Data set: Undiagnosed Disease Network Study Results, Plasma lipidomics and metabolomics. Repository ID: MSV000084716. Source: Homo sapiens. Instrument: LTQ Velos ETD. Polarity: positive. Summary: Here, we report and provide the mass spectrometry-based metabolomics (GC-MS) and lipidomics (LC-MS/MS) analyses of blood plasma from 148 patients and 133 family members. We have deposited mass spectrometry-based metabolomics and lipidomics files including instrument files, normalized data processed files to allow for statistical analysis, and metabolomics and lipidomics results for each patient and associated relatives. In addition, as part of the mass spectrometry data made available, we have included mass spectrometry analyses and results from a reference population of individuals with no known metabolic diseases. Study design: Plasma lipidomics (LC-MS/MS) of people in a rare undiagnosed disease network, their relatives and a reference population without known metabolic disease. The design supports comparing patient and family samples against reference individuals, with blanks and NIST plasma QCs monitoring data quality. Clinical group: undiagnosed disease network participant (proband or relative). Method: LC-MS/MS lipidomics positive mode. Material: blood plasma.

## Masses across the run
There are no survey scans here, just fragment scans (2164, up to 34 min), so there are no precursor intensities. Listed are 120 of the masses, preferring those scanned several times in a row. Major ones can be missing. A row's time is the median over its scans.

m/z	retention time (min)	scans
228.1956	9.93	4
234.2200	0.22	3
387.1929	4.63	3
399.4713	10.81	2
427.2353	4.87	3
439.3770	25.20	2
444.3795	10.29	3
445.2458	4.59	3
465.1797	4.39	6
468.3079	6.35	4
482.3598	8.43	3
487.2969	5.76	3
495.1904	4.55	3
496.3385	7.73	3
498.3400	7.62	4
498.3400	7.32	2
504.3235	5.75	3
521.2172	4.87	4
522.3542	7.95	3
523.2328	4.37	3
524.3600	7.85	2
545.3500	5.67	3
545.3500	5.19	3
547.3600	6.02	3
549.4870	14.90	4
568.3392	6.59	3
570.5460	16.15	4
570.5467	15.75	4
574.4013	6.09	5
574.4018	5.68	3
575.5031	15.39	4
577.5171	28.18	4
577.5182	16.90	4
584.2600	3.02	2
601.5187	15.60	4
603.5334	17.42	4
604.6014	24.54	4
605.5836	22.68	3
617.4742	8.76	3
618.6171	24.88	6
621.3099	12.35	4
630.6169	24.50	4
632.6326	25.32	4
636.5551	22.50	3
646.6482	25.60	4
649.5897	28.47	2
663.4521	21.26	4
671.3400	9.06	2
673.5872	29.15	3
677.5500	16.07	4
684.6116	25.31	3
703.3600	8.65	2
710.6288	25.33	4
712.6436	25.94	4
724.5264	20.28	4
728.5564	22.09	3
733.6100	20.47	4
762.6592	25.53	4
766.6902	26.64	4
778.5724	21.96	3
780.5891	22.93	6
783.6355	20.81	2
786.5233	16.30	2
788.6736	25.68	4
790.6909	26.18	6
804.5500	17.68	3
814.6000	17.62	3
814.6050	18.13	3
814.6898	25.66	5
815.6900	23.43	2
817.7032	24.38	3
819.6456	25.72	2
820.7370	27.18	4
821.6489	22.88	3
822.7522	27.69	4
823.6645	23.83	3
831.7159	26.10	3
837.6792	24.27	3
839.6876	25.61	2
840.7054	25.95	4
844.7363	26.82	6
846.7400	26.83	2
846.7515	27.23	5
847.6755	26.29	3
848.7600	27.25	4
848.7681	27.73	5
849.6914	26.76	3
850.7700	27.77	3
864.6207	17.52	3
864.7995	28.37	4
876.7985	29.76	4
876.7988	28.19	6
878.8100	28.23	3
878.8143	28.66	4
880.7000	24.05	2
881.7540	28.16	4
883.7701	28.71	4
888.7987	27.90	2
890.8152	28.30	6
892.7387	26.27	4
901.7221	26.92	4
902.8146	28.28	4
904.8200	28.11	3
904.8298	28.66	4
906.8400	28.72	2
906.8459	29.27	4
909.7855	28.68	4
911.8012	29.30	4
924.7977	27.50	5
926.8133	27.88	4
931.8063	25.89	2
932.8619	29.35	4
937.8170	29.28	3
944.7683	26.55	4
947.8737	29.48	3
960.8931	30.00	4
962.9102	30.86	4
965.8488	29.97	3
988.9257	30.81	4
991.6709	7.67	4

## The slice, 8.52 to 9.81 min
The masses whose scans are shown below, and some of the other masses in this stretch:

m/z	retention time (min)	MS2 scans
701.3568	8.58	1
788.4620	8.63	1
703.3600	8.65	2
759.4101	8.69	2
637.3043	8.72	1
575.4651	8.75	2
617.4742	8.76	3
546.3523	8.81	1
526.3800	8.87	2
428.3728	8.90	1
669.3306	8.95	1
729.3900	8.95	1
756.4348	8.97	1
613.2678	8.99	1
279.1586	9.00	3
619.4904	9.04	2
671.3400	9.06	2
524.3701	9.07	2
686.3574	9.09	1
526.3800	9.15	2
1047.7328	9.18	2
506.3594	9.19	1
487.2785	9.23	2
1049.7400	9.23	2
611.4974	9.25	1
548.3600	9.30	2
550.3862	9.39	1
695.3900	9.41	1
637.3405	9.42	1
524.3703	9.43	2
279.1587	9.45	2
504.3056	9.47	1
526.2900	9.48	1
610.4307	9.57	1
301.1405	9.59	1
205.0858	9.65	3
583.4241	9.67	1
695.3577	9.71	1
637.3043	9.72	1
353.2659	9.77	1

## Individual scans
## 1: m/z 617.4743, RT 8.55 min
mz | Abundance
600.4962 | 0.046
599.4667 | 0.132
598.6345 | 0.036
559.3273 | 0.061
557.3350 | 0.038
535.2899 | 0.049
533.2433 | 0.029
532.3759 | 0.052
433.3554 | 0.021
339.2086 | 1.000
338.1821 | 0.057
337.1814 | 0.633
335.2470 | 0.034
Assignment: Tentative composition C36H66NaO6+. This scan alone may not settle the call. Confidence 0.84.
Annotated peaks:
  599.4667 C36H64NaO5+ (H2O lost)

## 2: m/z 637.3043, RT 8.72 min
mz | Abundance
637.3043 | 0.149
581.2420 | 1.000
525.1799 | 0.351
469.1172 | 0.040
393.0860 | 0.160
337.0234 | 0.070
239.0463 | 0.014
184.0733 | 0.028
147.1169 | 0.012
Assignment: Mass differences fit C4H8 to 581.2420. Ranked ion formulas (unconfirmed): C29H49O15+, score 0.69. If right, neutral C29H48O15, [M+H]+. Under C29H49O15+: assigned product ions: 581.2420 C25H41O15+, 525.1799 C21H33O15+, 469.1172 C17H25O15+, 393.0860 C11H21O15+. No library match.

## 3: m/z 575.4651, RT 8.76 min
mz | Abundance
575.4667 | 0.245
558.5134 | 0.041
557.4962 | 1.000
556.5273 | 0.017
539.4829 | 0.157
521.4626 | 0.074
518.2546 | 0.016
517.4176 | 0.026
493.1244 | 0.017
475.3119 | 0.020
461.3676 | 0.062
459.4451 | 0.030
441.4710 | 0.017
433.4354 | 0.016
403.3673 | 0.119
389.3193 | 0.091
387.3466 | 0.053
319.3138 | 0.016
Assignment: Composition C36H63O5+; not identified further. This scan alone may not settle the call. Much of the strong signal is not assigned to this ion.

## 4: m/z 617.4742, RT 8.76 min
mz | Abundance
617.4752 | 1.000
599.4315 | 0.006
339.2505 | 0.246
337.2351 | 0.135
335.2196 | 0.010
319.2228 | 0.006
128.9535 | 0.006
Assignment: Tentative composition C36H66NaO6+. Confidence 0.68.
Annotated peaks:
  617.4752 C36H66NaO6+ (precursor)
  339.2505 C18H36NaO4+
  337.2351 C18H34NaO4+
  335.2196 C18H32NaO4+

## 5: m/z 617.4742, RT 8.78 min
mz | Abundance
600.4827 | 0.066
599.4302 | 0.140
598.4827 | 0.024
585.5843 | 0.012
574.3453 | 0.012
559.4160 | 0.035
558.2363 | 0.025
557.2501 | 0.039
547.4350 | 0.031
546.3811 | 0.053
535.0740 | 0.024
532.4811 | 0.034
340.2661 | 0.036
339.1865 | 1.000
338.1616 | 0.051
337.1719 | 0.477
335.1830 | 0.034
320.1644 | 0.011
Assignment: Tentative composition C36H66NaO6+. This scan alone may not settle the call.

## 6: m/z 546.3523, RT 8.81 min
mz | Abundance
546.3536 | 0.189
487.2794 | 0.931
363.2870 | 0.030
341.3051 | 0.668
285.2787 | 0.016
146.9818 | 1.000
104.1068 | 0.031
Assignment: Probably LPC 18:0, C26H54NO7P, as [M+Na]+. Confidence 0.74.
Annotated peaks:
  546.3536 C26H54NNaO7P+ (precursor)
  487.2794 C23H45NaO7P+ (C3H9N lost)
  341.3051 C21H41O3+
  146.9818 C2H5NaO4P+

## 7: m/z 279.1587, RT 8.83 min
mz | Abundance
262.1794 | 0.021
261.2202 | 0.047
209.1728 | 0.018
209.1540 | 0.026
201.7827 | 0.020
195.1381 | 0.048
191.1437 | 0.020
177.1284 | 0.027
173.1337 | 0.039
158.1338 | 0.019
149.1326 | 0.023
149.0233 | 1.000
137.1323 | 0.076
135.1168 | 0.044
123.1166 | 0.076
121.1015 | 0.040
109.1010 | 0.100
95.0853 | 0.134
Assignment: Likely formula C16H22O4 ([M+H]+, ion C16H23O4+). Confidence 0.95.
Annotated peaks:
  195.1381 C12H19O2+ (C4H4O2 lost)
  149.0233 C8H5O3+ (C8H18O lost)
  137.1323 C10H17+ (C6H6O4 lost)
  135.1168 C10H15+ (C6H8O4 lost)
  123.1166 C9H15+ (C7H8O4 lost)
  109.1010 C8H13+ (C8H10O4 lost)
  95.0853 C7H11+ (C9H12O4 lost)

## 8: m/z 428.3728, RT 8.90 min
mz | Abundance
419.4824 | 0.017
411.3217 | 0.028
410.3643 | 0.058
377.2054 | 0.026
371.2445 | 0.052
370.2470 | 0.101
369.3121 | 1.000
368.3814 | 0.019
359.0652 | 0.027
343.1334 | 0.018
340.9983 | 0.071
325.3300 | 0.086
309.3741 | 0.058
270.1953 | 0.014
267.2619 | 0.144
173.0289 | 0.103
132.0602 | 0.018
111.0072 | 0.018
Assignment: Tentative composition C25H50NO4+. Much of the strong signal is not assigned to this ion.

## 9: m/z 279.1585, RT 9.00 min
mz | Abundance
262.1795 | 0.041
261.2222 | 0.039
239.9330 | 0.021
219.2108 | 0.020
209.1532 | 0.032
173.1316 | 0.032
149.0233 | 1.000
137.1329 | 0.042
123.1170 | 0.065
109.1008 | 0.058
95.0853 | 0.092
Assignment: Tentatively Dibutyl phthalate, CCCCOC(=O)c1ccccc1C(=O)OCCCC or a related isomer (C16H22O4, [M+H]+). Confidence 0.51.
Annotated peaks:
  149.0233 C8H5O3+ (C8H18O lost)
  137.1329 C10H17+ (C6H6O4 lost)
  123.1170 C9H15+ (C7H8O4 lost)
  109.1008 C8H13+ (C8H10O4 lost)
  95.0853 C7H11+ (C9H12O4 lost)

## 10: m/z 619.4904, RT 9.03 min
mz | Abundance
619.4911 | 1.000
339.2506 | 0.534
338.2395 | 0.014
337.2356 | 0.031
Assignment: Tentative composition C36H68NaO6+. This scan alone may not settle the call. Confidence 0.85.
Annotated peaks:
  619.4911 C36H68NaO6+ (precursor)
  339.2506 C18H36NaO4+

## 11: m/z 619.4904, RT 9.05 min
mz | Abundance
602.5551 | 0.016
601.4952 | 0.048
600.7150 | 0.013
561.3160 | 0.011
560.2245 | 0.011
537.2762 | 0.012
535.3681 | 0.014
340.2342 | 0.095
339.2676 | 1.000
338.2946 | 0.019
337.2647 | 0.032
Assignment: Tentative composition C36H68NaO6+. This scan alone may not settle the call. Confidence 0.84.
Annotated peaks:
  339.2676 C24H35O+

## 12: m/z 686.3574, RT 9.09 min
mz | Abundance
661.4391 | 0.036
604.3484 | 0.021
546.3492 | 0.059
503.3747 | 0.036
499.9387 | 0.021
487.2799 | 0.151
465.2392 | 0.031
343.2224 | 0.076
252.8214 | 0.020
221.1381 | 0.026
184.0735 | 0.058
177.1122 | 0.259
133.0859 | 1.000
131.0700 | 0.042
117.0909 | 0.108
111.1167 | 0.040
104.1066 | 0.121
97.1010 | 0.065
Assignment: Low-mass fragments fit 133.0859 C6H13O3+, 117.0909 C6H13O2+, 104.1066 C5H14NO+, 97.1010 C7H13+. No confident formula. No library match.

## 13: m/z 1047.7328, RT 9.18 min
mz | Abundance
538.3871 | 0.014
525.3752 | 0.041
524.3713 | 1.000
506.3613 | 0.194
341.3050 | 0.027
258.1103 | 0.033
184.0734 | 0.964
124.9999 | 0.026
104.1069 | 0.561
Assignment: Composition C52H109N2O14P2+; not identified further. Confidence 0.99.
Annotated peaks:
  184.0734 C5H15NO4P+
  104.1069 C5H14NO+

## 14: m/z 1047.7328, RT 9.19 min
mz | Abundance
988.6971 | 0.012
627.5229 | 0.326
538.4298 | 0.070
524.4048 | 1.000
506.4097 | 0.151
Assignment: Composition C52H109N2O14P2+; not identified further. This scan alone may not settle the call. Much of the strong signal is not assigned to this ion.

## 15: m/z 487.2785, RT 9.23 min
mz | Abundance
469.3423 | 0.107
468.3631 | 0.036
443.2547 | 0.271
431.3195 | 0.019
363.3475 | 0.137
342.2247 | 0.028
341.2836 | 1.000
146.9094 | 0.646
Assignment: Tentative composition C23H45NaO7P+. This scan alone may not settle the call.

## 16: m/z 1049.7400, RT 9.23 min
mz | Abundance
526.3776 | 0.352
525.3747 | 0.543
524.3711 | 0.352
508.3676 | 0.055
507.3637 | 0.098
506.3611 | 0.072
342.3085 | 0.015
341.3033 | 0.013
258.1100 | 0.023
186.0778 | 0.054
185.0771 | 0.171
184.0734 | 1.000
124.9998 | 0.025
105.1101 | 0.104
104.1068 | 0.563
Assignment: Composition C52H109N2O14P2+; not identified further. The selected precursor is its M+2 isotope peak. Confidence 0.94.

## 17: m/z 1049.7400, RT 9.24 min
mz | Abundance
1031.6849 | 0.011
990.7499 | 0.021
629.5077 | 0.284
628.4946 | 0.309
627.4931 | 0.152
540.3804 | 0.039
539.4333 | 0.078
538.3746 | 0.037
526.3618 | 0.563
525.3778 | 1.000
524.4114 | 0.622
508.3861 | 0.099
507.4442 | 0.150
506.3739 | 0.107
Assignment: Composition C52H109N2O14P2+; not identified further. The selected precursor is its M+2 isotope peak.

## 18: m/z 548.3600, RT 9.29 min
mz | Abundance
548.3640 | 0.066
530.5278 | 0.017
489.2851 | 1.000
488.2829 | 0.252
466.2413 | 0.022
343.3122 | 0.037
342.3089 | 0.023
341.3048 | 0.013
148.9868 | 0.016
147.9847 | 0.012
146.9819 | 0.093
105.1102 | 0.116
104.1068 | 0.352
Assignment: Tentative composition C26H54NNaO7P+. The selected precursor is its M+2 isotope peak.

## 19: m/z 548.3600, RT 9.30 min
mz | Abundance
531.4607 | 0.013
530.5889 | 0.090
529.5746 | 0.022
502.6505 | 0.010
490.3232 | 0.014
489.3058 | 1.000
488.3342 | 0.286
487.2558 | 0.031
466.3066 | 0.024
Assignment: Tentative composition C26H54NNaO7P+. The selected precursor is its M+2 isotope peak.

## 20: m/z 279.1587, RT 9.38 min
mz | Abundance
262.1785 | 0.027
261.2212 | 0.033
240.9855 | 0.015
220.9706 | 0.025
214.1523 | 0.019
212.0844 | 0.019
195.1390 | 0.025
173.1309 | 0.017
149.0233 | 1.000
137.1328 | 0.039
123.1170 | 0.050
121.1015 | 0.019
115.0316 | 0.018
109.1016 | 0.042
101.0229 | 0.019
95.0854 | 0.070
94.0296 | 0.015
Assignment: Tentatively Dibutyl phthalate, CCCCOC(=O)c1ccccc1C(=O)OCCCC or a related isomer (C16H22O4, [M+H]+). Confidence 0.51.
Annotated peaks:
  149.0233 C8H5O3+ (C8H18O lost)
  123.1170 C9H15+ (C7H8O4 lost)
  109.1016 C8H13+ (C8H10O4 lost)
  95.0854 C7H11+ (C9H12O4 lost)

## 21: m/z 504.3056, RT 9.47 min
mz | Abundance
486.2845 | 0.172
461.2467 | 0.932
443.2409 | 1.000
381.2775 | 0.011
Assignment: Tentative composition C23H48NNaO7P+. This scan alone may not settle the call.

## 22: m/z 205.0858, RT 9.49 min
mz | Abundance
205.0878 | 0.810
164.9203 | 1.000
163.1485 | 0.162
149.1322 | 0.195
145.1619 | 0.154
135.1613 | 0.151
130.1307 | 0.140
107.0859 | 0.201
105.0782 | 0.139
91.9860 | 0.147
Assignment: Tentative composition C12H13O3+. This scan alone may not settle the call.

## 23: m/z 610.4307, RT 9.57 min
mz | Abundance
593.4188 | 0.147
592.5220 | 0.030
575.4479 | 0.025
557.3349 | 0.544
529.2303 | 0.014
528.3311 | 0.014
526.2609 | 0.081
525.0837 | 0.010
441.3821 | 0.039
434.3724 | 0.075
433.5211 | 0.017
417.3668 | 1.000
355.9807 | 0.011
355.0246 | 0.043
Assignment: Tentative composition C34H60NO8+. This scan alone may not settle the call.

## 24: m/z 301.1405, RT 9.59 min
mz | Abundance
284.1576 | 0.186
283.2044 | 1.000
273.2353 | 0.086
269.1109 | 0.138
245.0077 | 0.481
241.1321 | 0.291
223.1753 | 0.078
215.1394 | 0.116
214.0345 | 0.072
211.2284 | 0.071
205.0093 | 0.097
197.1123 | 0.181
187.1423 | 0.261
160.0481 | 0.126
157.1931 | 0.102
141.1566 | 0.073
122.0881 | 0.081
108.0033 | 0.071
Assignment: Composition C16H22NaO4+; not identified further. This ion alone may not settle the call. Much of the strong signal is not assigned to this ion.

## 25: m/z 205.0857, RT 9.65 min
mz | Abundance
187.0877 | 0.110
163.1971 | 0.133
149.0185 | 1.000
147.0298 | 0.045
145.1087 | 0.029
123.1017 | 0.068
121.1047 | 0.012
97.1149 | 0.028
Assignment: Tentative composition C12H13O3+. Much of the strong signal is not assigned to this ion.

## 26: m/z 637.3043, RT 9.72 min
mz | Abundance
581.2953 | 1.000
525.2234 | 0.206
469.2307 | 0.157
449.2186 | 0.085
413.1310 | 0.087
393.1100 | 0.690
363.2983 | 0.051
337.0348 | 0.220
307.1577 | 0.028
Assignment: Tentative composition C33H51O8P2+. This scan alone may not settle the call.

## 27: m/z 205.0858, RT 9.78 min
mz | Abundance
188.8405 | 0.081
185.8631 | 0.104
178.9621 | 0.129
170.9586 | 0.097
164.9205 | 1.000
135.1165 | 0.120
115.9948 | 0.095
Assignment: Tentative composition C12H13O3+. This scan alone may not settle the call.

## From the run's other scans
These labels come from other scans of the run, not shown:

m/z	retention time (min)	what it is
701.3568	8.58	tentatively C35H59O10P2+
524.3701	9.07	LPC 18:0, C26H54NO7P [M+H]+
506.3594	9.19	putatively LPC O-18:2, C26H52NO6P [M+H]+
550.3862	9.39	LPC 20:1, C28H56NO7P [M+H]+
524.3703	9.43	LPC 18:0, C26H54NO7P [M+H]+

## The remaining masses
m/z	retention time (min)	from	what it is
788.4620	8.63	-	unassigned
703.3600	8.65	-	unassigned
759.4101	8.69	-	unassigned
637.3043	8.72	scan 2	unassigned
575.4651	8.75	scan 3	probably C36H63O5+ (the spectrum may be mixed)
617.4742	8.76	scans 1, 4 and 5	tentatively C36H66NaO6+
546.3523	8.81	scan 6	likely LPC 18:0, C26H54NO7P [M+Na]+
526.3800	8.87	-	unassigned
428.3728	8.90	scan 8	tentatively C25H50NO4+ (the spectrum may be mixed)
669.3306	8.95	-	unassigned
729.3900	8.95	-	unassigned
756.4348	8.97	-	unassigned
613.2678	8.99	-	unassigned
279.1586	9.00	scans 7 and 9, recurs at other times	tentatively Dibutyl phthalate or an isomer, C16H22O4 [M+H]+, usually a lab contaminant (perhaps background, or a peak's tail)
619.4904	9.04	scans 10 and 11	tentatively C36H68NaO6+
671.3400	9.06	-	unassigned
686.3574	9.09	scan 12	unassigned
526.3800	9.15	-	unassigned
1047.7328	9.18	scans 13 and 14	C52H109N2O14P2+
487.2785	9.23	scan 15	tentatively C23H45NaO7P+
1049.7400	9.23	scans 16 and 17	perhaps an isotope peak of C52H109N2O14P2+
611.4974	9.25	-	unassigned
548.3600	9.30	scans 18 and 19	perhaps an isotope peak of C26H54NNaO7P+
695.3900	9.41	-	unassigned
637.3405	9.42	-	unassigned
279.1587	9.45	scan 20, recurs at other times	tentatively Dibutyl phthalate or an isomer, C16H22O4 [M+H]+, usually a lab contaminant (perhaps background, or a peak's tail)
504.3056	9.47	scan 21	tentatively C23H48NNaO7P+
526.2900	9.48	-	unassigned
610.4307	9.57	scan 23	tentatively C34H60NO8+
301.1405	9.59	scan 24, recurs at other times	probably C16H22NaO4+ (the spectrum may be mixed) (perhaps background, or a peak's tail)
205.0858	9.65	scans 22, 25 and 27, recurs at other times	tentatively C12H13O3+ (perhaps background, or a peak's tail)
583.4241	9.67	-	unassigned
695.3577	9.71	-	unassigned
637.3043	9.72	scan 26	tentatively C33H51O8P2+
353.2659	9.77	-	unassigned